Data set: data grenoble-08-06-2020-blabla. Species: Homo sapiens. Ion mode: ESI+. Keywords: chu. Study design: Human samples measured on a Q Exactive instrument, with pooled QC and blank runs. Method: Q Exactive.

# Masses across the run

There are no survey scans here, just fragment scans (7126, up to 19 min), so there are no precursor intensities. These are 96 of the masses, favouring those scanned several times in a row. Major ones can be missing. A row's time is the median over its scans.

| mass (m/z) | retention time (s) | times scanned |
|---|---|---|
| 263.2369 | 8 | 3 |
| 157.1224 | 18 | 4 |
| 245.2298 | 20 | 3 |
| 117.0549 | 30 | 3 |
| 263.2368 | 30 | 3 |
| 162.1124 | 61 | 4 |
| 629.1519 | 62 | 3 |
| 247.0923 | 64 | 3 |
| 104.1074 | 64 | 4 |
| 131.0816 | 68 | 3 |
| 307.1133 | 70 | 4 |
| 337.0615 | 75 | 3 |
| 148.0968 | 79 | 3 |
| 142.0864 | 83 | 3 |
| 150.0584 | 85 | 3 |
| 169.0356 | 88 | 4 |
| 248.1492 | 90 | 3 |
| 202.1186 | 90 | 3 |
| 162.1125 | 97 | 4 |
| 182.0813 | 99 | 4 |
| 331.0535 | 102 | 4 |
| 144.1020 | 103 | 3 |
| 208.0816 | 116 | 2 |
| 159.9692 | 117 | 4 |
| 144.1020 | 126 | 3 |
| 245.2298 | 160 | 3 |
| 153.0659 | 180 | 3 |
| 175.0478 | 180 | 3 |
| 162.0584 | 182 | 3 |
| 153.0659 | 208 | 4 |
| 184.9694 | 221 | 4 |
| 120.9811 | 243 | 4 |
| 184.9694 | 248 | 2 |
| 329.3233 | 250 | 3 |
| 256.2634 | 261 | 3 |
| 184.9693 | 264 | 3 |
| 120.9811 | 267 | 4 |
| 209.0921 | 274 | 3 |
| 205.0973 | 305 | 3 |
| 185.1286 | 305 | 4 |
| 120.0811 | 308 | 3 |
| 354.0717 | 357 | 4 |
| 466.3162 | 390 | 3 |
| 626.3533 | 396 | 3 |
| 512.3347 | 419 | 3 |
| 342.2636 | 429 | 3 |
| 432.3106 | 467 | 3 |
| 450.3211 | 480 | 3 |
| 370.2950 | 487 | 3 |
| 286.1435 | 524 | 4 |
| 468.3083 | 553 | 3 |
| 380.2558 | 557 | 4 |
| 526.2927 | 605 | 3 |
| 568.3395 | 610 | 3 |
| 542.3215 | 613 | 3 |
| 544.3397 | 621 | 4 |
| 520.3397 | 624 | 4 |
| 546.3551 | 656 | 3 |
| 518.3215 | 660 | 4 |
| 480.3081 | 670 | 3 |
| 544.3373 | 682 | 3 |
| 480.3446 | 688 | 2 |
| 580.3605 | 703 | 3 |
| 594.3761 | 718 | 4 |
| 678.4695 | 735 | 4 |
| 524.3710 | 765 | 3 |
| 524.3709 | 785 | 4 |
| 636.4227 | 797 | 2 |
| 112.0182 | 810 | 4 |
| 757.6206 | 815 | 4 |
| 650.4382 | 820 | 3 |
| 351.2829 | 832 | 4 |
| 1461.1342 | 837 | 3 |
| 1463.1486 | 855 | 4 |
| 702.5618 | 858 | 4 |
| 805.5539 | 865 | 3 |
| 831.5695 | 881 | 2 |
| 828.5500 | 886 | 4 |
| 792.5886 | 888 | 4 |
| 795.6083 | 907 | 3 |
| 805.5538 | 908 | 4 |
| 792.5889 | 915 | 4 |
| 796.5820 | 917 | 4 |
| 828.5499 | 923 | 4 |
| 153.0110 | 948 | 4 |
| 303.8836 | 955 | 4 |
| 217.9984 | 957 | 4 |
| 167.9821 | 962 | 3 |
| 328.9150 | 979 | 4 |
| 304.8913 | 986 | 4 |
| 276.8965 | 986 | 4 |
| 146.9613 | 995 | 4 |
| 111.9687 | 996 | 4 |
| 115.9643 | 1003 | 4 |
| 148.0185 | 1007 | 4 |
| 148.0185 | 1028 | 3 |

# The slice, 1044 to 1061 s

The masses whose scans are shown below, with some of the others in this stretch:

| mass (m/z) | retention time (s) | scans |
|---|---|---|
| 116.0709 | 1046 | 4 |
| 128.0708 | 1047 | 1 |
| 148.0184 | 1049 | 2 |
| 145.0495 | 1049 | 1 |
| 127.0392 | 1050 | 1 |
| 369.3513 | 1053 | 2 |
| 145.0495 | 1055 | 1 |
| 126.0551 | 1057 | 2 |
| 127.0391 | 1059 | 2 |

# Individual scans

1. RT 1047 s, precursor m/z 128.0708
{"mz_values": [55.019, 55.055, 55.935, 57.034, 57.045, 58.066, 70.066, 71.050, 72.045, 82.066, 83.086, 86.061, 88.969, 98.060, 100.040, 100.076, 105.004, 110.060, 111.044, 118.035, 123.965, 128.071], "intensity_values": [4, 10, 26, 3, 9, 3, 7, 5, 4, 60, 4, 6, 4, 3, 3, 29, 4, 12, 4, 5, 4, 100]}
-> Composition C6H10NO2+; not identified further. Estimated probability 1.00.
Assigned peaks: 55.019 = C3H3O+ (loss of C3H7NO); 55.055 = C4H7+ (loss of C2H3NO2); 57.034 = C3H5O+ (loss of C3H5NO); 58.066 = C3H8N+ (loss of C3H2O2); 70.066 = C4H8N+ (loss of C2H2O2); 71.050 = C4H7O+ (loss of C2H3NO); 72.045 = C3H6NO+ (loss of C3H4O); 82.066 = C5H8N+ (loss of CH2O2); 86.061 = C4H8NO+ (loss of C2H2O); 98.060 = C5H8NO+ (loss of CH2O); 100.040 = C4H6NO2+ (loss of C2H4); 100.076 = C5H10NO+ (loss of CO); 110.060 = C6H8NO+ (loss of H2O); 111.044 = C6H7O2+ (loss of NH3); 128.071 = precursor

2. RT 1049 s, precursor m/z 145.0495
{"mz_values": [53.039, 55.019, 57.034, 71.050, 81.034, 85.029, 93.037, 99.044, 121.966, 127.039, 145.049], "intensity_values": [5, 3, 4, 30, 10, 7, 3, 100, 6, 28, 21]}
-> Composition C6H9O4+; not identified further. Estimated probability 1.00.
Assigned peaks: 53.039 = C4H5+ (loss of C2H4O4); 57.034 = C3H5O+ (loss of C3H4O3); 71.050 = C4H7O+ (loss of C2H2O3); 81.034 = C5H5O+ (loss of CH2O2 + H2O); 85.029 = C4H5O2+ (loss of C2H4O2); 99.044 = C5H7O2+ (loss of CH2O2); 127.039 = C6H7O3+ (loss of H2O); 145.049 = precursor

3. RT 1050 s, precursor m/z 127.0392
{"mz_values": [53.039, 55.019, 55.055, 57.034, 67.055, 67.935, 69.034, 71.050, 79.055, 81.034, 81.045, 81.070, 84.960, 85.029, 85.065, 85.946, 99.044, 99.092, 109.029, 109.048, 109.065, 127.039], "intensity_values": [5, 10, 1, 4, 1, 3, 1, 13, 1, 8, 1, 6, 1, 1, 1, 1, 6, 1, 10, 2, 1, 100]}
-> Composition C6H7O3+; not identified further. Estimated probability 1.00.
Assigned peaks: 53.039 = C4H5+ (loss of C2H2O3); 55.019 = C3H3O+ (loss of C3H4O2); 55.055 = C4H7+ (loss of C2O3); 57.034 = C3H5O+ (loss of C3H2O2); 69.034 = C4H5O+ (loss of C2H2O2); 71.050 = C4H7O+ (loss of C2O2); 81.034 = C5H5O+ (loss of CH2O2); 85.029 = C4H5O2+ (loss of C2H2O); 99.044 = C5H7O2+ (loss of CO); 109.029 = C6H5O2+ (loss of H2O); 127.039 = precursor

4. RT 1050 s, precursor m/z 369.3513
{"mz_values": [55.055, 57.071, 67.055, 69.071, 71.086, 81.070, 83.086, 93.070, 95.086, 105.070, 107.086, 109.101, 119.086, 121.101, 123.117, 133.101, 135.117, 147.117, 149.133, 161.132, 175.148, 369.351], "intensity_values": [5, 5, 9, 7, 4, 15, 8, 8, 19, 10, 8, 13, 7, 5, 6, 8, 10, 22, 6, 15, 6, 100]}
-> Composition C27H45+; not identified further. Estimated probability 1.00.
Candidates, with the chance of each: Cholestan-3-One, CC(C)CCCC(C)C1CCC2C3CCC4CC(=O)CCC4(C)C3CCC12C as [M+H-H2O]+ (0.18); 5-beta-cholestan-3-beta,6-beta-diol, CC(C)CCCC(C)C1CCC2C3CC(O)C4CC(O)CCC4(C)C3CCC12C as [M+H-2H2O]+ (0.07); 5beta-cholestane-3alpha,7alpha-diol, CC(C)CCCC(C)C1CCC2C3C(O)CC4CC(O)CCC4(C)C3CCC12C as [M+H-2H2O]+ (0.06); 5alpha-Hydroxycholesterol, CC(C)CCCC(C)C1CCC2C3CCC4(O)CC(O)CCC4(C)C3CCC12C as [M+H-2H2O]+ (0.06); CC(C)CCCC(C)C1CCC2C3CCC4CC(O)CC(O)C4(C)C3CCC12C as [M+H-2H2O]+ (0.05); something else (0.58)
Assigned peaks: 55.055 = C4H7+; 57.071 = C4H9+; 67.055 = C5H7+; 69.071 = C5H9+; 71.086 = C5H11+; 81.070 = C6H9+; 83.086 = C6H11+; 93.070 = C7H9+; 95.086 = C7H11+; 105.070 = C8H9+; 107.086 = C8H11+; 109.101 = C8H13+; 119.086 = C9H11+; 121.101 = C9H13+; 123.117 = C9H15+; 133.101 = C10H13+; 135.117 = C10H15+; 147.117 = C11H15+; 149.133 = C11H17+; 161.132 = C12H17+; 369.351 = precursor

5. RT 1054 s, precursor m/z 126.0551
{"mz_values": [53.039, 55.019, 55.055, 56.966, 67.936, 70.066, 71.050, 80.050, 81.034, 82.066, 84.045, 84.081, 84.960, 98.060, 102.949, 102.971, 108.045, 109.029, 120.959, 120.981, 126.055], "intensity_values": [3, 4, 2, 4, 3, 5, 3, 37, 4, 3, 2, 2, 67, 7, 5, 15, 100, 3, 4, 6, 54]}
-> Ion C6H8NO2+, likely [M+H]+ of C6H7NO2; structure open. Estimated probability 0.94. Class: Phenols.
Candidates for C6H7NO2 [M+H]+, with the chance of each: 4-aminobenzene-1,3-diol, Nc1ccc(O)cc1O (0.07); 4-Aminocatechol, Nc1ccc(O)c(O)c1 (0.07); 3-aminobenzene-1,2-diol, Nc1cccc(O)c1O (0.07); 2-aminobenzene-1,3-diol, Nc1c(O)cccc1O (0.05); aminohydroquinone, Nc1cc(O)ccc1O (0.04); something else (0.70)
Assigned peaks: 70.066 = C4H8N+ (loss of C2O2); 80.050 = C5H6N+ (loss of CH2O2); 81.034 = C5H5O+ (loss of CH3NO); 98.060 = C5H8NO+ (loss of CO); 108.045 = C6H6NO+ (loss of H2O); 126.055 = precursor

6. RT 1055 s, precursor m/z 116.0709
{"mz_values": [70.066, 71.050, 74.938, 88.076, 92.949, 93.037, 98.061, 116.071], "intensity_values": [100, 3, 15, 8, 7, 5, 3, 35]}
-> C5H9NO2, seen as [M+H]+; assigned to Proline, O=C(O)C1CCCN1. Estimated probability 0.95.
Candidates for C5H9NO2 [M+H]+, with the chance of each: Proline, O=C(O)C1CCCN1 (0.95); something else (0.05)
Assigned peaks: 70.066 = C4H8N+ pyrrolinium (proline/pyrrolidine immonium); 88.076 = C4H10NO+ (loss of CO); 116.071 = precursor

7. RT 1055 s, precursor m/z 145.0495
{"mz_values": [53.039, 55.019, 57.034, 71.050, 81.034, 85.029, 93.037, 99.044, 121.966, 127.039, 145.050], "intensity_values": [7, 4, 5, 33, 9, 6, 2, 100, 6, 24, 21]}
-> Composition C6H9O4+; not identified further. Estimated probability 1.00.
Assigned peaks: 53.039 = C4H5+ (loss of C2H4O4); 55.019 = C3H3O+ (loss of C3H6O3); 57.034 = C3H5O+ (loss of C3H4O3); 71.050 = C4H7O+ (loss of C2H2O3); 81.034 = C5H5O+ (loss of CH2O2 + H2O); 85.029 = C4H5O2+ (loss of C2H4O2); 99.044 = C5H7O2+ (loss of CH2O2); 127.039 = C6H7O3+ (loss of H2O); 145.050 = precursor

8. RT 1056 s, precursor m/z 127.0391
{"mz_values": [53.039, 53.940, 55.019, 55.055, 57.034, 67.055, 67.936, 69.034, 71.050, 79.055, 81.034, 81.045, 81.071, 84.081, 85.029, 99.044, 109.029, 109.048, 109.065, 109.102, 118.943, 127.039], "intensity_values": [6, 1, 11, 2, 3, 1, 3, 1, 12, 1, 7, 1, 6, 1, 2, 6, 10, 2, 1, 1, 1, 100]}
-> Composition C6H7O3+; not identified further. Estimated probability 1.00.
Assigned peaks: 53.039 = C4H5+ (loss of C2H2O3); 55.019 = C3H3O+ (loss of C3H4O2); 55.055 = C4H7+ (loss of C2O3); 57.034 = C3H5O+ (loss of C3H2O2); 69.034 = C4H5O+ (loss of C2H2O2); 71.050 = C4H7O+ (loss of C2O2); 81.034 = C5H5O+ (loss of CH2O2); 85.029 = C4H5O2+ (loss of C2H2O); 99.044 = C5H7O2+ (loss of CO); 109.029 = C6H5O2+ (loss of H2O); 127.039 = precursor

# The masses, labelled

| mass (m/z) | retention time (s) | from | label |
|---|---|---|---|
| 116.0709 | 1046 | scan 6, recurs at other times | Proline, C5H9NO2 [M+H]+ (perhaps background, or a peak's tail) |
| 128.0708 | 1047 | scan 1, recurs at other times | C6H10NO2+ (perhaps background, or a peak's tail) |
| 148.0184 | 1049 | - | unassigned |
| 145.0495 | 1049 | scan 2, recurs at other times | C6H9O4+ (perhaps background, or a peak's tail) |
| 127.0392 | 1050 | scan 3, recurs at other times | C6H7O3+ (perhaps background, or a peak's tail) |
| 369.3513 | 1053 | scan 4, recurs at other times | C27H45+ (perhaps background, or a peak's tail) |
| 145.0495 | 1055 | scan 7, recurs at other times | C6H9O4+ (perhaps background, or a peak's tail) |
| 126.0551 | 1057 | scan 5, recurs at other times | probably C6H7NO2 [M+H]+ (perhaps background, or a peak's tail) |
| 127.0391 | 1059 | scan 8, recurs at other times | C6H7O3+ (perhaps background, or a peak's tail) |